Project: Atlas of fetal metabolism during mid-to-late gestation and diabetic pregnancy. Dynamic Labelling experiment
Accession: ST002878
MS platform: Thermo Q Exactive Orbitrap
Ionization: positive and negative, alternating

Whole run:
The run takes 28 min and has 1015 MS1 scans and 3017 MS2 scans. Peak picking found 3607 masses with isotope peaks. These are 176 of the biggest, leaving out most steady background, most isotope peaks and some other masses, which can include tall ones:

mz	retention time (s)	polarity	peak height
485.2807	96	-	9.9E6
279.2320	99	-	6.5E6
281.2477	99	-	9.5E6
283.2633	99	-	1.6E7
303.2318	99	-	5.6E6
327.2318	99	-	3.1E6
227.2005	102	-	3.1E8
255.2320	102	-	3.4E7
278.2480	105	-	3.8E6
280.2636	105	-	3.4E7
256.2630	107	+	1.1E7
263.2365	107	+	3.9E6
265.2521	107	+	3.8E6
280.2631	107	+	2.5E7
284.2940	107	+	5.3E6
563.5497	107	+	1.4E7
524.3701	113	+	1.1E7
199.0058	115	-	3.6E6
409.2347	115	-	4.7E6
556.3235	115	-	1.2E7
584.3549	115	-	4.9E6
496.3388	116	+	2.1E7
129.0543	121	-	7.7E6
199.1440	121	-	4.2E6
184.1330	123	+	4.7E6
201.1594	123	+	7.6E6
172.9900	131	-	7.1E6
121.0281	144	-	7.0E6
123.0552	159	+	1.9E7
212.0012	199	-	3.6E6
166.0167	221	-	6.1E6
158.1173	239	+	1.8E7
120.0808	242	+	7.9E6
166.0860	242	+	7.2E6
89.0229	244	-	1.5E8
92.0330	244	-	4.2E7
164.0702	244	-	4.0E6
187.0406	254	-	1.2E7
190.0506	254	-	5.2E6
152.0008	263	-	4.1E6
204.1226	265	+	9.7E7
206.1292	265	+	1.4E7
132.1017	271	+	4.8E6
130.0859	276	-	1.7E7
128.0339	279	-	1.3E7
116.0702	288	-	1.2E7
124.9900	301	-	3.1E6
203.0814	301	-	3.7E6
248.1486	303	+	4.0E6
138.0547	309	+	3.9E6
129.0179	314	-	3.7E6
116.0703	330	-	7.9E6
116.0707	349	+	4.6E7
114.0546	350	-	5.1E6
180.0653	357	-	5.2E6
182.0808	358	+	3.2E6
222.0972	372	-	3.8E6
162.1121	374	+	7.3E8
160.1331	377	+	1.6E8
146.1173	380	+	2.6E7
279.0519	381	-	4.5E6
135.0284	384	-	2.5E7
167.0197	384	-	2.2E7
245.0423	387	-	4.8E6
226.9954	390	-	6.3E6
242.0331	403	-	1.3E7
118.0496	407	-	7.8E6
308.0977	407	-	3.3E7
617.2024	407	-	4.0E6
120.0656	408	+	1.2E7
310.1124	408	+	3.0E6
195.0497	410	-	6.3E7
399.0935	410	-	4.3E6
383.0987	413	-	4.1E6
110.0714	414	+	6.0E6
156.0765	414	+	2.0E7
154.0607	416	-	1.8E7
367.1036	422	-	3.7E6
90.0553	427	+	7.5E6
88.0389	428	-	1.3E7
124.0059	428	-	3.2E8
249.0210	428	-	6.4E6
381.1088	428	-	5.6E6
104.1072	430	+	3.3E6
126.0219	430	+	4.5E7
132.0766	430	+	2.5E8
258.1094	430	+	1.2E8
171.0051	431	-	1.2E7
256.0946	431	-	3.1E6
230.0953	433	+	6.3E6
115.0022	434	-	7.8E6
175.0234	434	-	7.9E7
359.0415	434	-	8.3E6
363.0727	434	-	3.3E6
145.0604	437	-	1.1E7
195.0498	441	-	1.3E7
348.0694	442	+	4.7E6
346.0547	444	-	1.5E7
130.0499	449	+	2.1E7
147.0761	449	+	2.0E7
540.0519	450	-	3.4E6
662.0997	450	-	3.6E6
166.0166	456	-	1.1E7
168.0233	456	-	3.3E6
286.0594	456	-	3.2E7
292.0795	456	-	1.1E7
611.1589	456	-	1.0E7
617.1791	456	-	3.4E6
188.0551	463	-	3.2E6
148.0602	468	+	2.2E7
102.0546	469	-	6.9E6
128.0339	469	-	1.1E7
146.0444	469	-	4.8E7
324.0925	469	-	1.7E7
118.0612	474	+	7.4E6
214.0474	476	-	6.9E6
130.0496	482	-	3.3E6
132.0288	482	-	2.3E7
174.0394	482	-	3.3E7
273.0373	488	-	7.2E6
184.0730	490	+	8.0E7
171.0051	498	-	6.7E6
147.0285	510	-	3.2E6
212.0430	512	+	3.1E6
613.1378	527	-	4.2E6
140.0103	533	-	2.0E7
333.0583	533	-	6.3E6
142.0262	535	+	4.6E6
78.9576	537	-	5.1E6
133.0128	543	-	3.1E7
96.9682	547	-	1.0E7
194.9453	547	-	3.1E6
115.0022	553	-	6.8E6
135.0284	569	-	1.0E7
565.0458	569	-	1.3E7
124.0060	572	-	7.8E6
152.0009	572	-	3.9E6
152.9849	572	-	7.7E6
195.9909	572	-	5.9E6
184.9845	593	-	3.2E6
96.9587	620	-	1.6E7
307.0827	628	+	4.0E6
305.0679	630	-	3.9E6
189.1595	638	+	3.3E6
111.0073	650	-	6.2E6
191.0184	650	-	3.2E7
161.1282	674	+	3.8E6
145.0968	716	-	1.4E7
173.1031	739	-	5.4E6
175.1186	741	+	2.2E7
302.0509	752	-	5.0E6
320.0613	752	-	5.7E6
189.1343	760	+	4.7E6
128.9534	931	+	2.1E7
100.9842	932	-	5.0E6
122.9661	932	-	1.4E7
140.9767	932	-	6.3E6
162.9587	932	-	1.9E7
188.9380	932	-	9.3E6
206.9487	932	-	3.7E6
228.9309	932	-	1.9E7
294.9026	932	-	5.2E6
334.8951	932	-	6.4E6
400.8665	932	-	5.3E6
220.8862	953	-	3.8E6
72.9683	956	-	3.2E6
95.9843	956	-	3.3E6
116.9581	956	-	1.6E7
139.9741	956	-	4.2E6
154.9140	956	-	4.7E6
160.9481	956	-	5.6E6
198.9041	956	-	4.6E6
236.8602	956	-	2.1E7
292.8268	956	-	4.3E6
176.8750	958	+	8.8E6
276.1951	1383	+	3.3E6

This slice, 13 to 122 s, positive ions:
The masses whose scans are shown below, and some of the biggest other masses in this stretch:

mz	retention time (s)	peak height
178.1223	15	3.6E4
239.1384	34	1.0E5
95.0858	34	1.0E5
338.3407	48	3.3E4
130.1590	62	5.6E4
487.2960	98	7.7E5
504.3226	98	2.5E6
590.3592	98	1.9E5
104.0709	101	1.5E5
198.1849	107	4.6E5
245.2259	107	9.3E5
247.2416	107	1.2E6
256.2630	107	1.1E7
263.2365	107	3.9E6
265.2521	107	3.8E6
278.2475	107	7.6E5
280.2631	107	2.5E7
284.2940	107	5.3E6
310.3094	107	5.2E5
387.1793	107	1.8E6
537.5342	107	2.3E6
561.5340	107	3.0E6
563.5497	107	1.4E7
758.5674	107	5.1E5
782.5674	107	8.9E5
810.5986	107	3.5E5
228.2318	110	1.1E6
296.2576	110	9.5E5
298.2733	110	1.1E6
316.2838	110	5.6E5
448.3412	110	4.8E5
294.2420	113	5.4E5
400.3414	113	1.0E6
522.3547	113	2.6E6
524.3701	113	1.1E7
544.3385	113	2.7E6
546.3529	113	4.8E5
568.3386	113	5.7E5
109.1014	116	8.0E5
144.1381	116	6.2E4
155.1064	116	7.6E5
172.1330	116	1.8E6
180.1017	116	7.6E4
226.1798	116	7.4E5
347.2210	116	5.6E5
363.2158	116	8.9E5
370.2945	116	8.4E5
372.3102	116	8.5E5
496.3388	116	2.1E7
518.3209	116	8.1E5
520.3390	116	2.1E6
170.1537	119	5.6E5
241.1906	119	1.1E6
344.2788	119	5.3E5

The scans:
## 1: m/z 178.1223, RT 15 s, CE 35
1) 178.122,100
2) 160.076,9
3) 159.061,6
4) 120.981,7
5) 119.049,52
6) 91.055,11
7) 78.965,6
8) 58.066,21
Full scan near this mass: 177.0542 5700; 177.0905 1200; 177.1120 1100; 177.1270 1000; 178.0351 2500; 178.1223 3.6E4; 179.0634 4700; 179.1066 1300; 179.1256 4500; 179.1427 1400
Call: Ion formula C11H16NO+; adduct and structure open.
Assigned peaks:
- 58.066: C3H8N+
- 91.055: C7H7+
- 119.049: C8H7O+
- 178.122: precursor
Ranked candidates for C11H16NO [M]+:
- (3-formylphenyl)methyl-trimethylazanium, C[N+](C)(C)Cc1cccc(C=O)c1: 34%
- (2-formylphenyl)methyl-trimethylazanium, C[N+](C)(C)Cc1ccccc1C=O: 27%
- trimethyl(phenacyl)azanium, C[N+](C)(C)CC(=O)c1ccccc1: 16%
- (4-formylphenyl)methyl-trimethylazanium, C[N+](C)(C)Cc1ccc(C=O)cc1: 4%
- not listed: 19%

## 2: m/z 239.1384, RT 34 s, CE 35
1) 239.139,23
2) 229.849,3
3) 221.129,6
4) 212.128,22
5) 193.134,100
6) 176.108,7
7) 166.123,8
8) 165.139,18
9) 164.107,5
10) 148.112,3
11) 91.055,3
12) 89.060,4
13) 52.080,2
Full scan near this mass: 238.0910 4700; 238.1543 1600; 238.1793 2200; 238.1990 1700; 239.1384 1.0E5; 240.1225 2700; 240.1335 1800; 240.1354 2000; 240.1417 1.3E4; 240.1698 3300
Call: Ion formula C12H19N2O3+; adduct and structure open.
Assigned peaks:
- 164.107: C10H14NO+
- 165.139: C10H17N2+
- 166.123: C10H16NO+
- 176.108: C11H14NO+
- 193.134: C11H17N2O+
- 212.128: C11H18NO3+
- 221.129: C12H17N2O2+
- 239.139: precursor
Ranked candidates for C12H18N2O3 [M+H]+:
- O=C(O)C1C2CNCC(C2)C2CCCC(=O)N21: 4%
- 2-amino-6-(2-formyl-5-methylpyrrol-1-yl)hexanoic acid, Cc1ccc(C=O)n1CCCCC(N)C(=O)O (in silico): 4%
- O=C(O)C1CC2(CN1)CC1(CCCC1)NC2=O: 3%
- not listed: 89%

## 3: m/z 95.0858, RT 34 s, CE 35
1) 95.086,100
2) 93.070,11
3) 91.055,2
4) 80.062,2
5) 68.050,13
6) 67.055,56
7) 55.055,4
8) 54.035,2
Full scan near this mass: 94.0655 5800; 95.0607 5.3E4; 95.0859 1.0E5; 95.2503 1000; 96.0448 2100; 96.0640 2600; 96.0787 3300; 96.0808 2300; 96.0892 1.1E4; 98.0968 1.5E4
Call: Ion formula C7H11+; adduct and structure open.
Assigned peaks:
- 55.055: C4H7+
- 67.055: C5H7+
- 95.086: precursor

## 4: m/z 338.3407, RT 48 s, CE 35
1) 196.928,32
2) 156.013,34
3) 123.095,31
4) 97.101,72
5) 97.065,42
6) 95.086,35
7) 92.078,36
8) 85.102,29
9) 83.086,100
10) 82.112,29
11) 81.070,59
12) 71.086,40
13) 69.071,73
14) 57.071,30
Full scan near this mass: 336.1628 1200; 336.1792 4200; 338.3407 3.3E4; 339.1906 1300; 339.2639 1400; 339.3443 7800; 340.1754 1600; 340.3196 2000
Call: Ion formula C22H44NO+; adduct and structure open.
Assigned peaks:
- 57.071: C4H9+
- 69.071: C5H9+
- 71.086: C5H11+
- 81.070: C6H9+
- 83.086: C6H11+
- 85.102: C6H13+
- 95.086: C7H11+
- 97.065: C6H9O+
- 97.101: C7H13+

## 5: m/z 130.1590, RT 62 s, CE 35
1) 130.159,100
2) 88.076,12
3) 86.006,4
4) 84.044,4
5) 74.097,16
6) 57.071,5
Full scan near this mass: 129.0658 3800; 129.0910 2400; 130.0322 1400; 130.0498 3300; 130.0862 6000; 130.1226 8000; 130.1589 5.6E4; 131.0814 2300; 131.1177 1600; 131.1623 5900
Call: Ion formula C8H20N+; adduct and structure open.
Assigned peaks:
- 57.071: C4H9+
- 74.097: C4H12N+
- 130.159: precursor

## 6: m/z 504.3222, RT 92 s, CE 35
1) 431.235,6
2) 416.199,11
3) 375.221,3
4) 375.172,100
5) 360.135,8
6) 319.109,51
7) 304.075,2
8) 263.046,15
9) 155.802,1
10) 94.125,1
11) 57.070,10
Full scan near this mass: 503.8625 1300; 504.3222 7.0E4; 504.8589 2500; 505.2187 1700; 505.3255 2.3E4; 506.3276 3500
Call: Tentatively CC(C)(C)c1cc2c(c(C(C)(C)C)c1)OP(=O)(O)Oc1c(cc(C(C)(C)C)cc1C(C)(C)C)C2 (C29H43O4P, [M+NH4]+).
Assigned peaks:
- 57.070: C4H9+
- 263.046: C13H12O4P+
- 319.109: C17H20O4P+
- 375.172: C21H28O4P+
- 431.235: C25H36O4P+
Ranked candidates for C29H43O4P [M+NH4]+:
- CC(C)(C)c1cc2c(c(C(C)(C)C)c1)OP(=O)(O)Oc1c(cc(C(C)(C)C)cc1C(C)(C)C)C2: 60%
- not listed: 40%

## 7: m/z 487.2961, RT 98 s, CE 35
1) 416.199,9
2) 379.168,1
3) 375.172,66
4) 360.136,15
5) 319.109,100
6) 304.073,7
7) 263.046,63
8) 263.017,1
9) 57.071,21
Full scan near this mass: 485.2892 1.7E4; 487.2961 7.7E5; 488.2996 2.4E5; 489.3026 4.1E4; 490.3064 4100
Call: Elutes with scan 6, and together they fit one molecule, C29H43O4P, as [M+NH4]+ there and [M+H]+ here. Tentatively CC(C)(C)c1cc2c(c(C(C)(C)C)c1)OP(=O)(O)Oc1c(cc(C(C)(C)C)cc1C(C)(C)C)C2 (C29H43O4P, [M+H]+).
Assigned peaks:
- 57.071: C4H9+
- 263.046: C13H12O4P+
- 319.109: C17H20O4P+
- 375.172: C21H28O4P+
Ranked candidates for C29H43O4P [M+H]+:
- CC(C)(C)c1cc2c(c(C(C)(C)C)c1)OP(=O)(O)Oc1c(cc(C(C)(C)C)cc1C(C)(C)C)C2: 52%
- CC(C)(C)c1ccc2c(C(C)(C)C)c1Cc1c(C(C)(C)C)ccc(c1C(C)(C)C)OP(=O)(O)O2: 4%
- COP1(=O)Oc2c(cc(C(C)(C)C)cc2C(C)(C)C)-c2cc(C(C)(C)C)cc(C(C)(C)C)c2O1: 4%
- CC(C)(C)c1cc2c(c(C(C)(C)C)c1)Cc1c(cc(C(C)(C)C)cc1C(C)(C)C)OP(=O)(O)O2: 4%
- not listed: 36%

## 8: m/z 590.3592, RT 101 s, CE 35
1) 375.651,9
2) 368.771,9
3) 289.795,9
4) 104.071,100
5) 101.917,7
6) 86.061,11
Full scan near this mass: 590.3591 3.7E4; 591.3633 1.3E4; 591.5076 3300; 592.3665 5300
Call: Candidate ion formulas, none certain: C33H53NO6P+, score 0.21. Small ions: 104.071 C4H10NO2+, 86.061 C4H8NO+.

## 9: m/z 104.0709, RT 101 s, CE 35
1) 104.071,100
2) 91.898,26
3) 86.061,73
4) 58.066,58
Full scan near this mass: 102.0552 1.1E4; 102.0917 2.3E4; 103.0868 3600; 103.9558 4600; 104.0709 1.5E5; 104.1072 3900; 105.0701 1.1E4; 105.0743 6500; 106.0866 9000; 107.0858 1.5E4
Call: Ion formula C4H10NO2+; adduct and structure open.
Assigned peaks:
- 58.066: C3H8N+
- 86.061: C4H8NO+
- 104.071: precursor
Ranked candidates for C4H9NO2 [M+H]+:
- azetidin-1-ylmethanediol, OC(O)N1CCC1: 8%
- 1-amino-3-hydroxybutan-2-one, CC(O)C(=O)CN (in silico): 3%
- not listed: 89%

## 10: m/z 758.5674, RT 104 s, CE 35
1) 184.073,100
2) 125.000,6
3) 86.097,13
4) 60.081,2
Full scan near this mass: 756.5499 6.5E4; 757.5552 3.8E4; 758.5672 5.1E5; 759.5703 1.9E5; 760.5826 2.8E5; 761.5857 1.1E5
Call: [M+H]+ of PC 34:2, C42H80NO8P.
Assigned peaks:
- 86.097: C5H12N+
- 125.000: C2H6O4P+
- 184.073: C5H15NO4P+

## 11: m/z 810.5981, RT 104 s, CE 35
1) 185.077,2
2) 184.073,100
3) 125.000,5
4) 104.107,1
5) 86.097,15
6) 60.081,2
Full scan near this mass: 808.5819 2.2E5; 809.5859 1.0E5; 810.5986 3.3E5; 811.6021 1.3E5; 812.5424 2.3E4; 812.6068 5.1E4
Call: phosphatidylcholine; PC 38:4; C46H84NO8P; [M+H]+. Only the total of carbons and double bonds is known.
Assigned peaks:
- 86.097: C5H12N+
- 125.000: C2H6O4P+
- 184.073: C5H15NO4P+

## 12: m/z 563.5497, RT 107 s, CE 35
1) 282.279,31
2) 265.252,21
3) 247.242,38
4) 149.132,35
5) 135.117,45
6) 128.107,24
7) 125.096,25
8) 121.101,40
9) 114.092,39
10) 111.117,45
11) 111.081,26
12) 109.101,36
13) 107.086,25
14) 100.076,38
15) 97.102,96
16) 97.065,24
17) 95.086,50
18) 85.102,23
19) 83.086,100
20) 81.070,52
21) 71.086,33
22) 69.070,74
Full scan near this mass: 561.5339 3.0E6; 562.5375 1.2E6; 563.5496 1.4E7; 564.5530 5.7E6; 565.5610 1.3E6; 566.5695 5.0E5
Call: Ion formula C36H71N2O2+; adduct and structure open.
Assigned peaks:
- 69.070: C5H9+
- 71.086: C5H11+
- 81.070: C6H9+
- 83.086: C6H11+
- 85.102: C6H13+
- 95.086: C7H11+
- 97.065: C6H9O+
- 97.102: C7H13+
- 100.076: C5H10NO+
- 107.086: C8H11+
- 109.101: C8H13+
- 111.081: C7H11O+
- 111.117: C8H15+
- 114.092: C6H12NO+
- 121.101: C9H13+
- 125.096: C8H13O+
- 128.107: C7H14NO+
- 135.117: C10H15+
- 149.132: C11H17+
- 247.242: C18H31+
- 265.252: C18H33O+
- 282.279: C18H36NO+

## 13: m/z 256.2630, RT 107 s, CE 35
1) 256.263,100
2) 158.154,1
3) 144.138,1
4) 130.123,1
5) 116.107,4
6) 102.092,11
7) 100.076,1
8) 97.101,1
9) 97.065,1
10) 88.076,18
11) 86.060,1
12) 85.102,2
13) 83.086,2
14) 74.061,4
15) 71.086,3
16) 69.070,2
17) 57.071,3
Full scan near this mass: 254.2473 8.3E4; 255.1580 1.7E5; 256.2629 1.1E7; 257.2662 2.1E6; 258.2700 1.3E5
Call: Palmitamide, C16H33NO, [M+H]+, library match (level 2). SMILES CCCCCCCCCCCCCCCC(N)=O Lipid shorthand: FA 16:0 amide. The spectrum does not place double bonds or branches.
Assigned peaks:
- 57.071: C4H9+
- 69.070: C5H9+
- 71.086: C5H11+
- 74.061: C3H8NO+
- 83.086: C6H11+
- 85.102: C6H13+
- 86.060: C4H8NO+
- 88.076: C4H10NO+
- 97.101: C7H13+
- 100.076: C5H10NO+
- 102.092: C5H12NO+
- 116.107: C6H14NO+
- 130.123: C7H16NO+
- 144.138: C8H18NO+
- 158.154: C9H20NO+
- 256.263: precursor

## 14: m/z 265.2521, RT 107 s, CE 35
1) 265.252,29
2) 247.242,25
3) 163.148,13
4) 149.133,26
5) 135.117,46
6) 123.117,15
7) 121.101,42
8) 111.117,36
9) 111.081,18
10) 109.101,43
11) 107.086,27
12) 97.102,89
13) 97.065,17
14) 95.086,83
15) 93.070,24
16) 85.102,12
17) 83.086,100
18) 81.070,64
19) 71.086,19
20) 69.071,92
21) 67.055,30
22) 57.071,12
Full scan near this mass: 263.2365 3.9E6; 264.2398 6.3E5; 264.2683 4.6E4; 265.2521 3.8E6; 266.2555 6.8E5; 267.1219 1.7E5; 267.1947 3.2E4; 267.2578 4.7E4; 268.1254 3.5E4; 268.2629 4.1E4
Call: Elutes with scan 12, whose fragments include this mass, so it may be a piece formed before the scan. Without that clue: Ion formula C18H33O+; adduct and structure open. Class: Fatty Acyls.
Assigned peaks:
- 57.071: C4H9+
- 67.055: C5H7+
- 69.071: C5H9+
- 71.086: C5H11+
- 81.070: C6H9+
- 83.086: C6H11+
- 85.102: C6H13+
- 93.070: C7H9+
- 95.086: C7H11+
- 97.065: C6H9O+
- 97.102: C7H13+
- 107.086: C8H11+
- 109.101: C8H13+
- 111.081: C7H11O+
- 111.117: C8H15+
- 121.101: C9H13+
- 123.117: C9H15+
- 135.117: C10H15+
- 149.133: C11H17+
- 163.148: C12H19+
- 247.242: C18H31+
- 265.252: precursor

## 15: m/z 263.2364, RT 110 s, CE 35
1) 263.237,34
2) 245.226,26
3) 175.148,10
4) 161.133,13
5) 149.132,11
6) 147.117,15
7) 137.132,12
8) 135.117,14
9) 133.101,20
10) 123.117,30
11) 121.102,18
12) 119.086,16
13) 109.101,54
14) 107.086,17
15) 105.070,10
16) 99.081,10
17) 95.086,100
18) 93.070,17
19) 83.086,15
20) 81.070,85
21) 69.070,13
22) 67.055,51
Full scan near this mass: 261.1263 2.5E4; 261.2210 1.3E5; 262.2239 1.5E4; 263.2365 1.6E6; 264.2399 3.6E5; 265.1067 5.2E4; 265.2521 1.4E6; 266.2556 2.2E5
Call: Ion formula C18H31O+; adduct and structure open.
Assigned peaks:
- 67.055: C5H7+
- 69.070: C5H9+
- 81.070: C6H9+
- 83.086: C6H11+
- 93.070: C7H9+
- 95.086: C7H11+
- 99.081: C6H11O+
- 105.070: C8H9+
- 107.086: C8H11+
- 109.101: C8H13+
- 119.086: C9H11+
- 121.102: C9H13+
- 123.117: C9H15+
- 133.101: C10H13+
- 135.117: C10H15+
- 137.132: C10H17+
- 147.117: C11H15+
- 149.132: C11H17+
- 161.133: C12H17+
- 175.148: C13H19+
- 245.226: C18H29+
- 263.237: precursor

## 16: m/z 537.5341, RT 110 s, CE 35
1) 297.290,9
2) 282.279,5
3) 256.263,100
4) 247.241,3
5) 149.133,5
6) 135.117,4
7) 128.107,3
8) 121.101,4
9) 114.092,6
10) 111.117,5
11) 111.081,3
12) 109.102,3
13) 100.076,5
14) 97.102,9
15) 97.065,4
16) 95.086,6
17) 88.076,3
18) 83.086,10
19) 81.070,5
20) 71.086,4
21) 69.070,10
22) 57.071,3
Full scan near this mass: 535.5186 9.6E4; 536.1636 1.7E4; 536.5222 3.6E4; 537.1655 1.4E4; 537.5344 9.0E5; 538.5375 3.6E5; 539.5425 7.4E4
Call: Ion formula C34H69N2O2+; adduct and structure open.
Assigned peaks:
- 69.070: C5H9+
- 71.086: C5H11+
- 81.070: C6H9+
- 83.086: C6H11+
- 95.086: C7H11+
- 97.065: C6H9O+
- 97.102: C7H13+
- 100.076: C5H10NO+
- 111.117: C8H15+
- 114.092: C6H12NO+
- 121.101: C9H13+
- 135.117: C10H15+
- 149.133: C11H17+
- 256.263: C16H34NO+
- 282.279: C18H36NO+
- 297.290: C18H37N2O+

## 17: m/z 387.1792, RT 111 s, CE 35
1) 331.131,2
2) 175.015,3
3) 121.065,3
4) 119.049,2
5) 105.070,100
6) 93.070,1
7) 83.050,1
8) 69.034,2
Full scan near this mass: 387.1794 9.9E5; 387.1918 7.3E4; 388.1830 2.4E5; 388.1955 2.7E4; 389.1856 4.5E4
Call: Tentatively Cc1ccc(C2OC3COC(c4ccc(C)cc4)OC3C(C(O)CO)O2)cc1 (C22H26O6, [M+H]+).
Assigned peaks:
- 105.070: C8H9+
Ranked candidates for C22H26O6 [M+H]+:
- Cc1ccc(C2OC3COC(c4ccc(C)cc4)OC3C(C(O)CO)O2)cc1: 50%
- Cc1ccc(C2OCC(C3OC(c4ccc(C)cc4)OC3C(O)CO)O2)cc1: 5%
- Cc1ccc(C2OCC(C(O)C(O)C3COC(c4ccc(C)cc4)O3)O2)cc1: 4%
- not listed: 41%

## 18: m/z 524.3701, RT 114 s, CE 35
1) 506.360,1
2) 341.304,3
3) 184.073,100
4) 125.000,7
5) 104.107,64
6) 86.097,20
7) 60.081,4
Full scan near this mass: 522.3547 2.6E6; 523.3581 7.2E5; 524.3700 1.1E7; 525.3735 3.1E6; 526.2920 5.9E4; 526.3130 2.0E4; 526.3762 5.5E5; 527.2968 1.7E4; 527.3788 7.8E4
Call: Lipid: LPC 18:0 (C26H54NO7P, [M+H]+).
Assigned peaks:
- 60.081: C3H10N+
- 86.097: C5H12N+
- 104.107: C5H14NO+
- 125.000: C2H6O4P+
- 184.073: C5H15NO4P+

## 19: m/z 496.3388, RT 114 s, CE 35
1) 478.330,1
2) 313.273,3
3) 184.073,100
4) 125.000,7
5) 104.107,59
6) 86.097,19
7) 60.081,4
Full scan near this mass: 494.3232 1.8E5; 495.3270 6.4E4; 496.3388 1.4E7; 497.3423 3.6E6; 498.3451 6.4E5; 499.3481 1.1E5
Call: [M+H]+ of LPC 16:0, C24H50NO7P (rule-based lipid annotation).
Assigned peaks:
- 86.097: C5H12N+
- 104.107: C5H14NO+
- 125.000: C2H6O4P+
- 184.073: C5H15NO4P+

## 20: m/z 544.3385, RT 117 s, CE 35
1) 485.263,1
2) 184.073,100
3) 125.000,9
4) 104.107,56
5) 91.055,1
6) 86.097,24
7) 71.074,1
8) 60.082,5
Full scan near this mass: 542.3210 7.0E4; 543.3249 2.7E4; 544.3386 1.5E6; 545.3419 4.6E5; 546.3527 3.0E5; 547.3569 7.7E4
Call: Tentatively the lipid LPC 20:4 (C28H50NO7P, [M+H]+).
Assigned peaks:
- 60.082: C3H10N+
- 86.097: C5H12N+
- 104.107: C5H14NO+
- 125.000: C2H6O4P+
- 184.073: C5H15NO4P+

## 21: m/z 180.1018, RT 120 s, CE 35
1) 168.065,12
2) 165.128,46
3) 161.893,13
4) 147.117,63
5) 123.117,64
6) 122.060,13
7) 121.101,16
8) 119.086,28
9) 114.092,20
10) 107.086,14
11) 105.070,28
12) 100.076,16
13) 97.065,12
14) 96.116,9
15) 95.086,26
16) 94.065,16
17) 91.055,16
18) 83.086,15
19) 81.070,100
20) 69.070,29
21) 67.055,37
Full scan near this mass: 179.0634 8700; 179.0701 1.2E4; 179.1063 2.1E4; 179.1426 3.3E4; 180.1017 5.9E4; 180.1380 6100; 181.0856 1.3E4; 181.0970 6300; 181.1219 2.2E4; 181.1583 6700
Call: Ion formula probably C10H14NO2+.
Assigned peaks:
- 67.055: C5H7+
- 69.070: C5H9+
- 81.070: C6H9+
- 83.086: C6H11+
- 91.055: C7H7+
- 94.065: C6H8N+
- 95.086: C7H11+
- 97.065: C6H9O+
- 100.076: C5H10NO+
- 105.070: C8H9+
- 107.086: C8H11+
- 114.092: C6H12NO+
- 119.086: C9H11+
- 121.101: C9H13+
- 122.060: C7H8NO+

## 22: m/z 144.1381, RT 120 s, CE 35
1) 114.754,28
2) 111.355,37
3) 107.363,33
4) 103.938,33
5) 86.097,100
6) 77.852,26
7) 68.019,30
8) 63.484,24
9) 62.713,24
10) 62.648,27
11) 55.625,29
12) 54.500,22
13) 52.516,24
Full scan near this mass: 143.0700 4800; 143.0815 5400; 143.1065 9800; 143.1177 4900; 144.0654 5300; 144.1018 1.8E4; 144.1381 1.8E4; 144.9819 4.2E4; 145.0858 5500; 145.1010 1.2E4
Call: Ion formula C8H18NO+; adduct and structure open. Much of the strong signal is not assigned to this ion. The spectrum may be mixed.

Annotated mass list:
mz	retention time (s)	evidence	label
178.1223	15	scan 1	C11H16NO+
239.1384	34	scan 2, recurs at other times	C12H19N2O3+ (perhaps background, or a peak's tail)
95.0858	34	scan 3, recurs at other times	C7H11+ (perhaps background, or a peak's tail)
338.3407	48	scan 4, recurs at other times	C22H44NO+ (perhaps background, or a peak's tail)
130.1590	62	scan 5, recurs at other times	C8H20N+ (perhaps background, or a peak's tail)
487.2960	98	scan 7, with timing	probably [M+H]+ of the molecule that gives 504.3226 (C29H43O4P), usually a lab contaminant
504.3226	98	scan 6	tentatively CC(C)(C)c1cc2c(c(C(C)(C)C)c1)OP(=O)(O)Oc1c(cc(C(C)(C)C)cc1C(C)(C)C)C2, C29H43O4P [M+NH4]+, usually a lab contaminant
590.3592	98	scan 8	no label
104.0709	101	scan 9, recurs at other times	C4H10NO2+ (perhaps background, or a peak's tail)
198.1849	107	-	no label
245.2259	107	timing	probably [M+H-H2O]+ of the molecule that gives 263.2365 (C18H30O)
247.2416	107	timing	probably an in-source fragment of the molecule that gives 563.5497 (C36H71N2O2+)
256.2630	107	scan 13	putatively Palmitamide or an isomer, C16H33NO [M+H]+, usually a lab contaminant
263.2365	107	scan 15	C18H31O+, which with 280.2631 and 245.2259 fits [M+H]+ of C18H30O
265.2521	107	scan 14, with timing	C18H33O+, probably an in-source fragment of the molecule that gives 563.5497 (C36H71N2O2+)
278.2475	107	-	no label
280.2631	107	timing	probably [M+NH4]+ of the molecule that gives 263.2365 (C18H30O)
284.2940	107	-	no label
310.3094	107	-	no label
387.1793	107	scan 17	tentatively Cc1ccc(C2OC3COC(c4ccc(C)cc4)OC3C(C(O)CO)O2)cc1, C22H26O6 [M+H]+
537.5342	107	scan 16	C34H69N2O2+
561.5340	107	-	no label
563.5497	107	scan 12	C36H71N2O2+
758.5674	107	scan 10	PC 34:2, C42H80NO8P [M+H]+
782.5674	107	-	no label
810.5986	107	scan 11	PC 38:4, C46H84NO8P [M+H]+
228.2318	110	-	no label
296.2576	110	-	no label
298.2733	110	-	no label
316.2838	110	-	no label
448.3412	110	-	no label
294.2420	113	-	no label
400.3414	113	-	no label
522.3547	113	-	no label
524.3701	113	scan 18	LPC 18:0, C26H54NO7P [M+H]+
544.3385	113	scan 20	tentatively LPC 20:4, C28H50NO7P [M+H]+
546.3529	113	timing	probably [M+Na]+ of the molecule that gives 524.3701 (LPC 18:0)
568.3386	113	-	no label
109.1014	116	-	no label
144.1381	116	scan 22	probably C8H18NO+ (the spectrum may be mixed)
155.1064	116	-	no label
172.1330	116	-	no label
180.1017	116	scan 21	tentatively C10H14NO2+
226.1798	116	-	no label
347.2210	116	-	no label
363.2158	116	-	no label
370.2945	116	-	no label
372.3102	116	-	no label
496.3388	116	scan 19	LPC 16:0, C24H50NO7P [M+H]+
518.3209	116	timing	probably [M+Na]+ of the molecule that gives 496.3388 (LPC 16:0)
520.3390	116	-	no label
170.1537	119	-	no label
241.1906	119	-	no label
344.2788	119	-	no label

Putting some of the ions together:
- At 98 s, 2 masses probably come from one molecule, tentatively CC(C)(C)c1cc2c(c(C(C)(C)C)c1)OP(=O)(O)Oc1c(cc(C(C)(C)C)cc1C(C)(C)C)C2 (C29H43O4P), usually a lab contaminant: 504.3226 [M+NH4]+ and 487.2960 [M+H]+.
- At 107 s, 3 masses probably come from one molecule, C18H30O: 263.2365 [M+H]+, 280.2631 [M+NH4]+ and 245.2259 [M+H-H2O]+.
- At 113 s, 2 masses probably come from one molecule, LPC 18:0 (C26H54NO7P): 524.3701 [M+H]+ and 546.3529 [M+Na]+.
- At 116 s, 2 masses probably come from one molecule, LPC 16:0 (C24H50NO7P): 496.3388 [M+H]+ and 518.3209 [M+Na]+.